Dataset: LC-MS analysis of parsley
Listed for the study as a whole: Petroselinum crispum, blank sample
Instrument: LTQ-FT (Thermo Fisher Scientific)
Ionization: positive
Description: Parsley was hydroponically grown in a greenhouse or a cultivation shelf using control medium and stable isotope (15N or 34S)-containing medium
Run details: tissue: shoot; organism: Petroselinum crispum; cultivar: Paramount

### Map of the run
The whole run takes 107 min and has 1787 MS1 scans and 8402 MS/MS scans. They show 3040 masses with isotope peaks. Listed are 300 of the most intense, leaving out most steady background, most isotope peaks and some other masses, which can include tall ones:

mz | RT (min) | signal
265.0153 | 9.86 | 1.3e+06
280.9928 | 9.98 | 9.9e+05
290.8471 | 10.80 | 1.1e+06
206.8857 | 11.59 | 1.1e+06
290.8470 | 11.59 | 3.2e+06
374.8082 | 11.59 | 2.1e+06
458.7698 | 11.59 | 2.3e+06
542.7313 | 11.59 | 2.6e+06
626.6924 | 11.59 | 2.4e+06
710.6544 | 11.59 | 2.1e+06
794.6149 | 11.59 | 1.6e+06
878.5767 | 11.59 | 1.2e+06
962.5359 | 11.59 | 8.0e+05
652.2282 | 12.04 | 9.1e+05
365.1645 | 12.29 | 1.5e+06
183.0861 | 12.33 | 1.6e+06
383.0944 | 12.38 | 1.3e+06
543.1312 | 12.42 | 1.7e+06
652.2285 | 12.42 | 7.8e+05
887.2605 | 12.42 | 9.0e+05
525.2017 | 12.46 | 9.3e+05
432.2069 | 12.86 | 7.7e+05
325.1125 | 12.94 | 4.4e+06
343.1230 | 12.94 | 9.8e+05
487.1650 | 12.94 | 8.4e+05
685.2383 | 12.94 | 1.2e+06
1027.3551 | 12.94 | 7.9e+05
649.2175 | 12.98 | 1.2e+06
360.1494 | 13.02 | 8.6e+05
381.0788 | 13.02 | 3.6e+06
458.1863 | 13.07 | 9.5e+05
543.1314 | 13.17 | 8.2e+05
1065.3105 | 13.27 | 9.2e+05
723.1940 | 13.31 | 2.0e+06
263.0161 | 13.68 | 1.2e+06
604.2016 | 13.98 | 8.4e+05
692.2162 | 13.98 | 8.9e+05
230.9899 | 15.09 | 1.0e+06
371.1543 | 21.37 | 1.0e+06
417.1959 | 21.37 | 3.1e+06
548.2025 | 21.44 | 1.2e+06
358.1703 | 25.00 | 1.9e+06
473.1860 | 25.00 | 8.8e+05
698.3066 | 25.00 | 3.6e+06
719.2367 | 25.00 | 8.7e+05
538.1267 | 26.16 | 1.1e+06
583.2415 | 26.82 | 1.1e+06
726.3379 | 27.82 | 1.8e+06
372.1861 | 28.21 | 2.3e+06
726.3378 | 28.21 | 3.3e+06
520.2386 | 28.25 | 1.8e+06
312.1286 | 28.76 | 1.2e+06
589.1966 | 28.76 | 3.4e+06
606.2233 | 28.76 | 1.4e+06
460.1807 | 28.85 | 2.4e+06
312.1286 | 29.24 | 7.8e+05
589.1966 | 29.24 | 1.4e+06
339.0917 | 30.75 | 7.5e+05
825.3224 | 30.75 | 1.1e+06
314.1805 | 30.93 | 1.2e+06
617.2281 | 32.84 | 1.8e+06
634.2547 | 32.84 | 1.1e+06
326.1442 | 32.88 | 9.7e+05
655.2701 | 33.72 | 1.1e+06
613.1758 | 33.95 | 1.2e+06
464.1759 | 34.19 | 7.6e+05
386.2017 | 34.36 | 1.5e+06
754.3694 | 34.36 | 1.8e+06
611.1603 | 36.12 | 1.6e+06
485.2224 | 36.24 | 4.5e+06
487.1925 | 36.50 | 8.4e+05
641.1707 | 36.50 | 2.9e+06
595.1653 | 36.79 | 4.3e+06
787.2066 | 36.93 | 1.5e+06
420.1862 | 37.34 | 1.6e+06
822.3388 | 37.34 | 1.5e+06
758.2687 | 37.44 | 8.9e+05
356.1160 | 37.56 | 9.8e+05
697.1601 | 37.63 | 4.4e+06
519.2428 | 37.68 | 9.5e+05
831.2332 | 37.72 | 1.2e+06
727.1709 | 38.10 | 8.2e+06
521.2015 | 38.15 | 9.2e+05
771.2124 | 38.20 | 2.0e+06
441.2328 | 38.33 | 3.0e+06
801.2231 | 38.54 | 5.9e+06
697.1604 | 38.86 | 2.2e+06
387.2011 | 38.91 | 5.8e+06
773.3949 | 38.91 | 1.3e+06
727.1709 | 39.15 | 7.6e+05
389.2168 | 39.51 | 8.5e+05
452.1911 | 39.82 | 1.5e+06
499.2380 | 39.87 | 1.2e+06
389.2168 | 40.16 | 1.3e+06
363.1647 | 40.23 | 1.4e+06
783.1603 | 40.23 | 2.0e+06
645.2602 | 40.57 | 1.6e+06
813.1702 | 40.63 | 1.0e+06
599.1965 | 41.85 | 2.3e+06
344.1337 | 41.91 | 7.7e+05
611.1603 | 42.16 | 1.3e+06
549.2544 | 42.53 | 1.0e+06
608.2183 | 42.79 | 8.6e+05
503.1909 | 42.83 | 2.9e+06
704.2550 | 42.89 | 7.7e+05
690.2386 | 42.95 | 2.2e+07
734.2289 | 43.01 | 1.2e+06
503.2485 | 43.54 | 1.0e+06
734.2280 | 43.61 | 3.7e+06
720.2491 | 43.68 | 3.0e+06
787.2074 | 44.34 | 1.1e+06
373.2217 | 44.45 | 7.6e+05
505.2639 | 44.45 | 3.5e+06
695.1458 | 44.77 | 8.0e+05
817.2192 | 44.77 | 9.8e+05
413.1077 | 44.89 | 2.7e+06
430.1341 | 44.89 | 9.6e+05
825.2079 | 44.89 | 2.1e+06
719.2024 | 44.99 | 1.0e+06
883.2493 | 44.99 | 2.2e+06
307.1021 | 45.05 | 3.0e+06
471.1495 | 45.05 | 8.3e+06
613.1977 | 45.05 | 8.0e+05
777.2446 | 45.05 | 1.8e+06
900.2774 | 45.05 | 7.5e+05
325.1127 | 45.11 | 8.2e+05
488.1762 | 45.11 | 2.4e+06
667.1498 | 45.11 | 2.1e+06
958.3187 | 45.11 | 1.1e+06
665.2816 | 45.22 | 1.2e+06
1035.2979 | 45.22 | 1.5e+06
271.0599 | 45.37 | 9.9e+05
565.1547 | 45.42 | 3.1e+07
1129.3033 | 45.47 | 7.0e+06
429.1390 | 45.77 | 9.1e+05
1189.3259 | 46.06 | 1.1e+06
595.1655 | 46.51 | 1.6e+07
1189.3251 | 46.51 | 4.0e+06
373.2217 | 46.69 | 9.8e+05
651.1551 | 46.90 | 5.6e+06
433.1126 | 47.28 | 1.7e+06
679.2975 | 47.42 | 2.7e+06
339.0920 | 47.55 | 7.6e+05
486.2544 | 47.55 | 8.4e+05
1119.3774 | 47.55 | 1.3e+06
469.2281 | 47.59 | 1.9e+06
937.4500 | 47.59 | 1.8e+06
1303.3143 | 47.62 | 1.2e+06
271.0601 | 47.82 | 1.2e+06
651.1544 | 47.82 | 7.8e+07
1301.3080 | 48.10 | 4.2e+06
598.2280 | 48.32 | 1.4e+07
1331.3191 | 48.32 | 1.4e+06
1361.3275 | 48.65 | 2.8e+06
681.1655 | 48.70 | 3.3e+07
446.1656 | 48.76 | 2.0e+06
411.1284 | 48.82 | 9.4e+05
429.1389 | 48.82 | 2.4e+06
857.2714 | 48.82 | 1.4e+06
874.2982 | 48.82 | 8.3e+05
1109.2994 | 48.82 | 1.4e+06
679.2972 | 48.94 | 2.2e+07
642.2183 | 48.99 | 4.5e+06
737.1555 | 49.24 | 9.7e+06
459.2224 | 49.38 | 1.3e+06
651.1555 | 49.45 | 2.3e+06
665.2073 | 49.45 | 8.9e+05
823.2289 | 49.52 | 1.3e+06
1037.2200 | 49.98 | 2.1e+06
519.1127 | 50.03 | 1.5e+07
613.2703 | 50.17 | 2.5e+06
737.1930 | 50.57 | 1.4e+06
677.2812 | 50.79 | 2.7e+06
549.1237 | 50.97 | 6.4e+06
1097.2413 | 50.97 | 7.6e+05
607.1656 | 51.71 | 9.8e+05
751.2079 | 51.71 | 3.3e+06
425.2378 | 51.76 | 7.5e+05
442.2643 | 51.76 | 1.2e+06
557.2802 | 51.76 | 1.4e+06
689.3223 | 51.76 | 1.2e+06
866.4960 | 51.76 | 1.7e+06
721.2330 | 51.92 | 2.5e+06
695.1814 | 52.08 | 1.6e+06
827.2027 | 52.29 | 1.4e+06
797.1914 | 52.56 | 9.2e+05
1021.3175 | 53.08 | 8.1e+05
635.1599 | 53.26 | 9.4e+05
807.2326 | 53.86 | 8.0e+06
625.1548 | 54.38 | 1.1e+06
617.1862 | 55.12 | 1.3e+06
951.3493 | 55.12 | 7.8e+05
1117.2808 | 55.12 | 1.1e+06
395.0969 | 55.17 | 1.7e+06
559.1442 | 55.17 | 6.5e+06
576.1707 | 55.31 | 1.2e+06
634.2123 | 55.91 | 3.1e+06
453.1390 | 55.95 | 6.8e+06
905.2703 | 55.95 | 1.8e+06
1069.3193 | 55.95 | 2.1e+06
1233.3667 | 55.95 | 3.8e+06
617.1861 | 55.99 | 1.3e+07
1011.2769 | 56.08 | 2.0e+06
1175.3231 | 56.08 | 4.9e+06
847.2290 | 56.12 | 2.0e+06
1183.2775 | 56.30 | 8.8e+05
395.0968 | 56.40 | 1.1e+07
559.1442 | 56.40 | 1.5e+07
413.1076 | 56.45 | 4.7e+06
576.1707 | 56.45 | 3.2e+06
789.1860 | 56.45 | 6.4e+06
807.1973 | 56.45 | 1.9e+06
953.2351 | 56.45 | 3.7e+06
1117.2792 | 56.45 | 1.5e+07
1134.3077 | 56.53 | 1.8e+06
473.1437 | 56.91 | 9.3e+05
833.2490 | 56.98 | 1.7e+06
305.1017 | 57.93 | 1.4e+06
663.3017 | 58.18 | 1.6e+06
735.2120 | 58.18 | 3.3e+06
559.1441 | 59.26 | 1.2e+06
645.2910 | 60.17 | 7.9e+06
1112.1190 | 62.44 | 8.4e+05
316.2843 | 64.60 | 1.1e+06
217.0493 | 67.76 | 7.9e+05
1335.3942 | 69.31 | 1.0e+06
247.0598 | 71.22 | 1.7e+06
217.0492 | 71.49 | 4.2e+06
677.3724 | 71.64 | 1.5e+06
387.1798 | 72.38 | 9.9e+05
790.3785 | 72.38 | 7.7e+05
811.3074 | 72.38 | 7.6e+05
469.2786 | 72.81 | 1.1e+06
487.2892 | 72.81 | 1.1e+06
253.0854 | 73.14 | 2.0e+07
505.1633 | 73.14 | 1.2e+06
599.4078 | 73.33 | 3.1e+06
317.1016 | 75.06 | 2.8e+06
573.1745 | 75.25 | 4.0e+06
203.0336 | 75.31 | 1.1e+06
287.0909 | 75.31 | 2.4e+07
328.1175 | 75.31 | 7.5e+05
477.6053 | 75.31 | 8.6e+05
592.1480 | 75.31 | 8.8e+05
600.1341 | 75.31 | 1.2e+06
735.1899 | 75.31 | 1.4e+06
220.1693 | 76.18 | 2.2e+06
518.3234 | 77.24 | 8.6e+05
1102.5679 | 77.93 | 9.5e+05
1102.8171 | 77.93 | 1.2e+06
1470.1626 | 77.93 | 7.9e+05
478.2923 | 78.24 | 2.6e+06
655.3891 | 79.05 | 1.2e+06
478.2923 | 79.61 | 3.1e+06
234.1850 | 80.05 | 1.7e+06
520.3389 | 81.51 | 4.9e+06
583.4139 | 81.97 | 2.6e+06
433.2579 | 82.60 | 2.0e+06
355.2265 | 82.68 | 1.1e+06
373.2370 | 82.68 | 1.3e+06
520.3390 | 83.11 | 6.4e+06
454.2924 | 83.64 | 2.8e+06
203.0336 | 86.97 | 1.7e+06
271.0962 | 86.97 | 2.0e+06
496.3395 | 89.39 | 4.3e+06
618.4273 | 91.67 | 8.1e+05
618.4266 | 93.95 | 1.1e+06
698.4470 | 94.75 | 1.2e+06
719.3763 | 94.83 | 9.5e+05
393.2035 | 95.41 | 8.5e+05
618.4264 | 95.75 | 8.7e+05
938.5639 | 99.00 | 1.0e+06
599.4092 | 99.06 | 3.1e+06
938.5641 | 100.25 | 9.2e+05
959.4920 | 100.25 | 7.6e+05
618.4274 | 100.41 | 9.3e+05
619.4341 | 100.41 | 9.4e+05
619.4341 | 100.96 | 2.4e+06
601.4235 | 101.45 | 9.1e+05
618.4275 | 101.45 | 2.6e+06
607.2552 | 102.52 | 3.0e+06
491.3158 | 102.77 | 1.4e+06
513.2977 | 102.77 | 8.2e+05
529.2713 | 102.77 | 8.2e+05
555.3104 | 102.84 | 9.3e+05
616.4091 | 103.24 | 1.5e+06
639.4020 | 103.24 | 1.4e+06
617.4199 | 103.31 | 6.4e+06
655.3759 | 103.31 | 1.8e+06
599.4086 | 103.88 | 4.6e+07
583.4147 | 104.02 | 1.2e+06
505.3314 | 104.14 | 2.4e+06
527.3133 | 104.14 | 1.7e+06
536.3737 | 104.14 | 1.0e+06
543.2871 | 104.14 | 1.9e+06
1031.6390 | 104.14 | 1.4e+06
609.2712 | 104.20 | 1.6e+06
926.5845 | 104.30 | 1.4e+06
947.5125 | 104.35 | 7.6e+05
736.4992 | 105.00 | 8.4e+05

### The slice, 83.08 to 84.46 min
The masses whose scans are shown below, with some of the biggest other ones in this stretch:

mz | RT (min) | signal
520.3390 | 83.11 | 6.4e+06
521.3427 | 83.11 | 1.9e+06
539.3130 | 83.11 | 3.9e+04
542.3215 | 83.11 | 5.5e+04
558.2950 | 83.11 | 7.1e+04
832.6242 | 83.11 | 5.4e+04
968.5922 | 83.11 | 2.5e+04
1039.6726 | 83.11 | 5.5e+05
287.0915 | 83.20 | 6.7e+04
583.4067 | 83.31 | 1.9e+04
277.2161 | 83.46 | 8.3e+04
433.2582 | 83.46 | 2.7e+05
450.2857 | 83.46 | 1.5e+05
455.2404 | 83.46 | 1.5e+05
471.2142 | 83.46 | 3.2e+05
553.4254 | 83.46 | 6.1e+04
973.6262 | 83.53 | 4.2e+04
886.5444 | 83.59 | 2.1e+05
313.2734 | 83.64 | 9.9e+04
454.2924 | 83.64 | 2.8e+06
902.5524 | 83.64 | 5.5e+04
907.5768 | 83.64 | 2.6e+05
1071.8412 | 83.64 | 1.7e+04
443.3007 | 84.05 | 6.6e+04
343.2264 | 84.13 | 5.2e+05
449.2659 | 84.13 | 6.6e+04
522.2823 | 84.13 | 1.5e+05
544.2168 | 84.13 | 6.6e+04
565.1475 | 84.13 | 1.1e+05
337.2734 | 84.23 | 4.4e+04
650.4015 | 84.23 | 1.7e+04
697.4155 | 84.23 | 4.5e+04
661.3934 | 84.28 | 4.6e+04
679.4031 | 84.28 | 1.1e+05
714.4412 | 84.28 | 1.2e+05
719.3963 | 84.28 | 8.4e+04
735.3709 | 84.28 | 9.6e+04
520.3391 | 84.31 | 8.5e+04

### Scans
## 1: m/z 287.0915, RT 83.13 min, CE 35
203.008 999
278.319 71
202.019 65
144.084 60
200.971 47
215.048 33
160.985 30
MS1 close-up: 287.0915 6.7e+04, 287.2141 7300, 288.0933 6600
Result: Ion formula C16H15O5+; adduct and structure open. This scan alone may not settle the call. Some main peaks are unassigned, so the spectrum may be mixed.

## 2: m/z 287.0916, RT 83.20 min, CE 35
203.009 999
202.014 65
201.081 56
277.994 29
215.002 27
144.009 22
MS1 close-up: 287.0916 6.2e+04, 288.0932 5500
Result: Ion formula C16H15O5+; adduct and structure open. This scan alone may not settle the call. Some main peaks are unassigned, so the spectrum may be mixed.

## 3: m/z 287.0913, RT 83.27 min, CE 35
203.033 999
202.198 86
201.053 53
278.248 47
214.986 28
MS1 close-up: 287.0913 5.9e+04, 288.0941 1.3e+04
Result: Ion formula C16H15O5+; adduct and structure open.
Possible structures for C16H14O5 [M+H]+ (probability):
  Oxypeucedanin, CC1(C)OC1COc1c2ccoc2cc2oc(=O)ccc12: 0.45
  Pabulenol, C=C(C)C(O)COc1c2ccoc2cc2oc(=O)ccc12: 0.04
  none of these: 0.51
Peaks:
  m/z 203.033 C11H7O4+ loss of C5H8O

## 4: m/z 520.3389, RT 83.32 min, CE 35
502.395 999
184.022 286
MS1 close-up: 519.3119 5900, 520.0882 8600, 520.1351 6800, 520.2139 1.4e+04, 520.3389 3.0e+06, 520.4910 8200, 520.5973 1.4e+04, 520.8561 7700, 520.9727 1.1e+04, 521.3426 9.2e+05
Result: Best ion formula, uncertain: C26H51NO7P+. This scan alone may not settle the call. Some main peaks are unassigned, so the spectrum may be mixed.

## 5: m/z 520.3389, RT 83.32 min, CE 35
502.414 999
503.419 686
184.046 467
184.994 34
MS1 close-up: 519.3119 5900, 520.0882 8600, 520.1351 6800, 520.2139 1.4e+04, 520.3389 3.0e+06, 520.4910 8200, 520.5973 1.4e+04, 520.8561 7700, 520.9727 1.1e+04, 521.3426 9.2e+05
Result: Best ion formula, uncertain: C26H51NO7P+. Some main peaks are unassigned, so the spectrum may be mixed.

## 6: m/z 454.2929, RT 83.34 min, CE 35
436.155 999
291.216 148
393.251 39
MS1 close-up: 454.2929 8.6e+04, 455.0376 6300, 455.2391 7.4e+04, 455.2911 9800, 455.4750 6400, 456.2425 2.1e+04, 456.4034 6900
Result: Best ion formula, uncertain: C21H45NO7P+. Some main peaks are unassigned, so the spectrum may be mixed.

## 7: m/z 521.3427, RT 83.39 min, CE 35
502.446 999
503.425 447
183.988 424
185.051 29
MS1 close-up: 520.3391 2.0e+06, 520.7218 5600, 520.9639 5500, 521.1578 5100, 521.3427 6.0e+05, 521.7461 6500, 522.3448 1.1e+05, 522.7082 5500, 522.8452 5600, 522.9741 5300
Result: Best ion formula, uncertain: C26H51NO7P+. The selected precursor is its M+1 isotope peak.

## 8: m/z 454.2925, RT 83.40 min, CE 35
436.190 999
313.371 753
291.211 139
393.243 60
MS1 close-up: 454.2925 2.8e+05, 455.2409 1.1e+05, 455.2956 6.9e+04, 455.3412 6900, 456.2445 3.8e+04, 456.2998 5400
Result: Best ion formula, uncertain: C21H45NO7P+. This scan alone may not settle the call. Some main peaks are unassigned, so the spectrum may be mixed.

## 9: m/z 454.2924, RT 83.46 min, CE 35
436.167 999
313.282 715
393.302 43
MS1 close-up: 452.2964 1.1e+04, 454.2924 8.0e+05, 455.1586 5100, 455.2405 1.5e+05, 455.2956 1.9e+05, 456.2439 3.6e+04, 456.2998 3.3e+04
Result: Best ion formula, uncertain: C21H45NO7P+. This scan alone may not settle the call. Some main peaks are unassigned, so the spectrum may be mixed.

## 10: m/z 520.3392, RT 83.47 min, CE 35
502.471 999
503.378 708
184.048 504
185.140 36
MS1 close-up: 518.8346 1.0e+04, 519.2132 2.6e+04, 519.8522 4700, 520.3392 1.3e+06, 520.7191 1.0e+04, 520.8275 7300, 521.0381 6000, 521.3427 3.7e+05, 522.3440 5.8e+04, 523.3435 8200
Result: Best ion formula, uncertain: C26H51NO7P+. This scan alone may not settle the call. Some main peaks are unassigned, so the spectrum may be mixed.

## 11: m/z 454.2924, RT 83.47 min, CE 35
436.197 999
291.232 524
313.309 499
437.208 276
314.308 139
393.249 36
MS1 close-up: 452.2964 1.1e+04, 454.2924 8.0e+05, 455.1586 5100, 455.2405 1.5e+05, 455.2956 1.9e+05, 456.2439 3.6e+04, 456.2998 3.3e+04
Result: Best ion formula, uncertain: C21H45NO7P+. This scan alone may not settle the call. Some main peaks are unassigned, so the spectrum may be mixed.

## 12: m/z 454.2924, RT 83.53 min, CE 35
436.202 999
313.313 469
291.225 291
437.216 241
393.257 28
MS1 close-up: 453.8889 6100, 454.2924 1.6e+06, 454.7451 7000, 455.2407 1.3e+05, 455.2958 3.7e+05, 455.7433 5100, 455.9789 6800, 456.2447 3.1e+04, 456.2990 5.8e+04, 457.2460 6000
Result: Best ion formula, uncertain: C21H45NO7P+. This scan alone may not settle the call. Some main peaks are unassigned, so the spectrum may be mixed.

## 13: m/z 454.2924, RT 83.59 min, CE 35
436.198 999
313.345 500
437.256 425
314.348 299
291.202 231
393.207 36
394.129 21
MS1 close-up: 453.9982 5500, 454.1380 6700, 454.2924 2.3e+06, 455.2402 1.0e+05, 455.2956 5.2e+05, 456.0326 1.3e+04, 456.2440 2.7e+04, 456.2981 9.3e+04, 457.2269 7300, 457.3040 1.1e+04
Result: Best ion formula, uncertain: C21H45NO7P+. This scan alone may not settle the call. Some main peaks are unassigned, so the spectrum may be mixed.

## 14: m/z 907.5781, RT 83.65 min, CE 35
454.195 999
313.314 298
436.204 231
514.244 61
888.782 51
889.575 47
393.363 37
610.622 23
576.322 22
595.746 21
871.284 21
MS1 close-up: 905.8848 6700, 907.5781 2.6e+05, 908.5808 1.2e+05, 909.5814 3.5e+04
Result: A weak lead: LPE 16:0, C21H44NO7P, [2M+H]+. Another ion of the same compound would help confirm this.
Peaks:
  m/z 514.244 C21H41NO11P+
  m/z 454.195 C15H38NO10P2+

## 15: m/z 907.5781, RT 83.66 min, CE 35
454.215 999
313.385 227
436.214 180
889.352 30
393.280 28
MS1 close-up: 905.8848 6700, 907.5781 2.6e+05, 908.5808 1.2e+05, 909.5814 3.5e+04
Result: A weak lead: LPE 16:0, C21H44NO7P, [2M+H]+. Another ion of the same compound would help confirm this.

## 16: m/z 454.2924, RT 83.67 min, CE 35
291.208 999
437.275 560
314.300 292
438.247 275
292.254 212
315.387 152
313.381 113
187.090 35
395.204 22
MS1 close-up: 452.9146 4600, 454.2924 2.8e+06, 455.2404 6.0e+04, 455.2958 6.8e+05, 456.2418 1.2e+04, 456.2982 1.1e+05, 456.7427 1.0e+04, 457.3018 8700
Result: Best ion formula, uncertain: C21H45NO7P+.

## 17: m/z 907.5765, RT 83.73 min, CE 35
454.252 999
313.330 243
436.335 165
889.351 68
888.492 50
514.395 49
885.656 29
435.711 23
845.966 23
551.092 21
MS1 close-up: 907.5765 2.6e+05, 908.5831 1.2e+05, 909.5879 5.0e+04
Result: Best ion formula, uncertain: C42H89N2O14P2+. Another ion of the same compound would help confirm this.

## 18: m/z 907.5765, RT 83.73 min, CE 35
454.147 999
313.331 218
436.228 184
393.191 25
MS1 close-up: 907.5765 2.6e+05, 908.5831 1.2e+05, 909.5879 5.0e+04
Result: A weak lead: LPE 16:0, C21H44NO7P, [2M+H]+. Another ion of the same compound would help confirm this.
Peaks:
  m/z 436.228 C30H30NO2+

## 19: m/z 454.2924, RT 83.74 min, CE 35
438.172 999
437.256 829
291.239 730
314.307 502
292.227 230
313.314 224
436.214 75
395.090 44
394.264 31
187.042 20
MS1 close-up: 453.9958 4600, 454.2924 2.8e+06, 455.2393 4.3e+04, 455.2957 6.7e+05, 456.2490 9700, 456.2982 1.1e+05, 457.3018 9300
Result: Best ion formula, uncertain: C21H45NO7P+. This scan alone may not settle the call.

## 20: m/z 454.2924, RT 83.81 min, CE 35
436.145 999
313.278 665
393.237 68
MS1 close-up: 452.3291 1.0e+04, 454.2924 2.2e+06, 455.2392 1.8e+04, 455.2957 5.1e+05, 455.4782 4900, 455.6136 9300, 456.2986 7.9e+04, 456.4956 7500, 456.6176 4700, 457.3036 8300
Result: Best ion formula, uncertain: C21H45NO7P+. Some main peaks are unassigned, so the spectrum may be mixed.

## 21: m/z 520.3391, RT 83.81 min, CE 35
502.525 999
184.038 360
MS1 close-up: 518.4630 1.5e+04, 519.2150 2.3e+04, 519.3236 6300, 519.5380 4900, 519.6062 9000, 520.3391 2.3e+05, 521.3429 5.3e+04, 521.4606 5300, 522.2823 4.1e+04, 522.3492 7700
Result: Best ion formula, uncertain: C26H51NO7P+. This scan alone may not settle the call. Some main peaks are unassigned, so the spectrum may be mixed.

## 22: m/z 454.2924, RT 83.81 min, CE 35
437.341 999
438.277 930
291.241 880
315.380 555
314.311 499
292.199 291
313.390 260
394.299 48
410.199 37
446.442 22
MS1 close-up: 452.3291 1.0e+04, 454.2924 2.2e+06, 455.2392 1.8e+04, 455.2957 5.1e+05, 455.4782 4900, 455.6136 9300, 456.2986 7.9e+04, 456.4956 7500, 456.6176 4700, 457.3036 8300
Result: Best ion formula, uncertain: C21H45NO7P+. This scan alone may not settle the call.

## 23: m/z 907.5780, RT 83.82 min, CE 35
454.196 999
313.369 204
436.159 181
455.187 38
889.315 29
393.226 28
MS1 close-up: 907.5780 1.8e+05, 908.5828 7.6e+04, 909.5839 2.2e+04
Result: A weak lead: LPE 16:0, C21H44NO7P, [2M+H]+. Another ion of the same compound would help confirm this.
Peaks:
  m/z 454.196 C15H38NO10P2+

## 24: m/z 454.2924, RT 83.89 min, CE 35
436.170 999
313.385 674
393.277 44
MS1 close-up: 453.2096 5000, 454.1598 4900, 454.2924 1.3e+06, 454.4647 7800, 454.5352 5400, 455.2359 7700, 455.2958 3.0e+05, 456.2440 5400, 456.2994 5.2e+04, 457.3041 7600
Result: Best ion formula, uncertain: C21H45NO7P+. Some main peaks are unassigned, so the spectrum may be mixed.

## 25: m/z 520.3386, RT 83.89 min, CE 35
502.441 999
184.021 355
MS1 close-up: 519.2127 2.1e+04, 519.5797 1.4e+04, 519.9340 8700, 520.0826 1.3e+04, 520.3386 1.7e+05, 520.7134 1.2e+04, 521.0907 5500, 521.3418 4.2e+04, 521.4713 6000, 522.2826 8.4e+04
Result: Best ion formula, uncertain: C26H51NO7P+. This scan alone may not settle the call. Some main peaks are unassigned, so the spectrum may be mixed.

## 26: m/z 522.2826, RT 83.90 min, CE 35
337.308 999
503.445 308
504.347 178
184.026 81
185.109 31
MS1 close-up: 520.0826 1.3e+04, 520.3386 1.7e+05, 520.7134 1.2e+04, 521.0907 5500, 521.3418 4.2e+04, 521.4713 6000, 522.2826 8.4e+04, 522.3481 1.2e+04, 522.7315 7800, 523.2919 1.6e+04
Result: Best ion formula, uncertain: C24H45NO9P+. This scan alone may not settle the call.

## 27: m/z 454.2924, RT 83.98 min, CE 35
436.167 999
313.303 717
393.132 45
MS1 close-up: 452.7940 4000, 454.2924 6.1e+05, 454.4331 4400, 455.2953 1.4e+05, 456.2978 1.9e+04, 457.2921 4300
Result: Best ion formula, uncertain: C21H45NO7P+. Some main peaks are unassigned, so the spectrum may be mixed.

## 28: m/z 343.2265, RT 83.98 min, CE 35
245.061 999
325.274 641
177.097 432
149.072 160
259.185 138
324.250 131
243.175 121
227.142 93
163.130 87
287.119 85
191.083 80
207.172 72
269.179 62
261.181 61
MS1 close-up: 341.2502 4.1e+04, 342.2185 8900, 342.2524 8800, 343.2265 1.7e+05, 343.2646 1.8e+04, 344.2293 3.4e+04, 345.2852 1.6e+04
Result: Best ion formula, uncertain: C22H31O3+. Some main peaks are unassigned, so the spectrum may be mixed.

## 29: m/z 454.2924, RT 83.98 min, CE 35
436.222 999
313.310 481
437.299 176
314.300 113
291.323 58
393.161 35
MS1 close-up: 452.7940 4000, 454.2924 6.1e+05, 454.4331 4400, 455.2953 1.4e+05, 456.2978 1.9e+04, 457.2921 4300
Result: Best ion formula, uncertain: C21H45NO7P+. This scan alone may not settle the call. Some main peaks are unassigned, so the spectrum may be mixed.

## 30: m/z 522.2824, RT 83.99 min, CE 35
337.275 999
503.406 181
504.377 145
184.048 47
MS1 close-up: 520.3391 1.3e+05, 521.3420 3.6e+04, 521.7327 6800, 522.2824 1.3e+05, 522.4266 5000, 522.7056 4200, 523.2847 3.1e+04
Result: Best ion formula, uncertain: C24H45NO9P+.
Peaks:
  m/z 337.275 C21H37O3+

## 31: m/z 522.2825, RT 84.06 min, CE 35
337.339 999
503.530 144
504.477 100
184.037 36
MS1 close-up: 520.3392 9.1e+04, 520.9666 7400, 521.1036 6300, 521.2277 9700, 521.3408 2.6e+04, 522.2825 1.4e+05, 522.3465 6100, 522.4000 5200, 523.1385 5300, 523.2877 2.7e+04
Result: Best ion formula, uncertain: C24H45NO9P+. This scan alone may not settle the call. Some main peaks are unassigned, so the spectrum may be mixed.

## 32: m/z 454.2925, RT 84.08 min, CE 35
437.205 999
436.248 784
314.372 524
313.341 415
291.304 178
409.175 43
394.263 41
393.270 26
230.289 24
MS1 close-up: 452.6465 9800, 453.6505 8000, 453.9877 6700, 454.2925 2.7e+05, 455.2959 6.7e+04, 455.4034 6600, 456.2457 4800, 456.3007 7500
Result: Best ion formula, uncertain: C21H45NO7P+. This scan alone may not settle the call. Some main peaks are unassigned, so the spectrum may be mixed.

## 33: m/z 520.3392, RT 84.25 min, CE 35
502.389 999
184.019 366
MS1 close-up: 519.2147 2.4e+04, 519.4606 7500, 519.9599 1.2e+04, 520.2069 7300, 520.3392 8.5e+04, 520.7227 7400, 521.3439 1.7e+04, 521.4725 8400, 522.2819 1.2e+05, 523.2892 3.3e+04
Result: Best ion formula, uncertain: C26H51NO7P+. This scan alone may not settle the call. Some main peaks are unassigned, so the spectrum may be mixed.

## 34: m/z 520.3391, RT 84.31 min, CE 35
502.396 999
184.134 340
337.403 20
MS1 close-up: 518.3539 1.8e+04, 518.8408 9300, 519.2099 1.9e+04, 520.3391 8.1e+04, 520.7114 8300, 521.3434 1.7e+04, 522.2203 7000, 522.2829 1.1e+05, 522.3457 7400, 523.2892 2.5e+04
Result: Best ion formula, uncertain: C26H51NO7P+. Some main peaks are unassigned, so the spectrum may be mixed.

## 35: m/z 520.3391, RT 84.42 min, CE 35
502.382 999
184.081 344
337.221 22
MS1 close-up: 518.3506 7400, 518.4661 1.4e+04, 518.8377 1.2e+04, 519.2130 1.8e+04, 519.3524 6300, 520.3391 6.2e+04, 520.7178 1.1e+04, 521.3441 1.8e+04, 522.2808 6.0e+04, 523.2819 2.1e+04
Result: Best ion formula, uncertain: C26H51NO7P+. Some main peaks are unassigned, so the spectrum may be mixed.

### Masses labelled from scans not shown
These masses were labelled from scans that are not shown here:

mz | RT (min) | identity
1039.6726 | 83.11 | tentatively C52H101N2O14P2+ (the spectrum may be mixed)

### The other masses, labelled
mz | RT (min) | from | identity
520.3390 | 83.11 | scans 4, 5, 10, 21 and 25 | tentatively C26H51NO7P+ (the spectrum may be mixed), which with 542.3215 and 558.2950 fits [M+H]+ of C26H50NO7P
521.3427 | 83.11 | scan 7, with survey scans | probably an isotope peak of 520.3390
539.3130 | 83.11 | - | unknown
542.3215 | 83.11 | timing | probably [M+Na]+ of the molecule that gives 520.3390 (tentatively C26H50NO7P)
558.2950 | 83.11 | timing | probably [M+K]+ of the molecule that gives 520.3390 (tentatively C26H50NO7P)
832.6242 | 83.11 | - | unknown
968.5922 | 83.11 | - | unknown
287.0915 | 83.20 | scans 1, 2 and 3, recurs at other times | probably C16H15O5+ (the spectrum may be mixed) (perhaps background, or a peak's tail)
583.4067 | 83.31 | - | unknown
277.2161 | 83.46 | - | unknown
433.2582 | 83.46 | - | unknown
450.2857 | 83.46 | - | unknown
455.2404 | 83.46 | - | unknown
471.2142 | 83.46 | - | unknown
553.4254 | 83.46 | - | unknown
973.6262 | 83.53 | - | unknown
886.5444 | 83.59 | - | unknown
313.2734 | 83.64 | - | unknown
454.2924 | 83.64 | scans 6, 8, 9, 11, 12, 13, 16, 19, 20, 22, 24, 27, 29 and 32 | tentatively C21H45NO7P+ (the spectrum may be mixed)
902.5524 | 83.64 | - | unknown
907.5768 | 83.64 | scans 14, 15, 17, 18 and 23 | tentatively LPE 16:0, C21H44NO7P [2M+H]+
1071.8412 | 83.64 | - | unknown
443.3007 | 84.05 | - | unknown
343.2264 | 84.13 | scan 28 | tentatively C22H31O3+ (the spectrum may be mixed)
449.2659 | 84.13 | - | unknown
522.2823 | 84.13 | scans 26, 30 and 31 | tentatively C24H45NO9P+
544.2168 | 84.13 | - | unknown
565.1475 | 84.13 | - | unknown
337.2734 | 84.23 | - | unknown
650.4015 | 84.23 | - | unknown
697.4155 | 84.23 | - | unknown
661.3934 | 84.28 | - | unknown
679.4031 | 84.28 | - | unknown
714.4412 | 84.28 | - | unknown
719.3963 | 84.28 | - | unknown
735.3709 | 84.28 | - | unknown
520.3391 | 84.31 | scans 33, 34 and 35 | tentatively C26H51NO7P+ (the spectrum may be mixed)

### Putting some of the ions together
- At 83.11 min, 3 masses probably come from one molecule, C26H50NO7P: 520.3390 [M+H]+, 542.3215 [M+Na]+ and 558.2950 [M+K]+.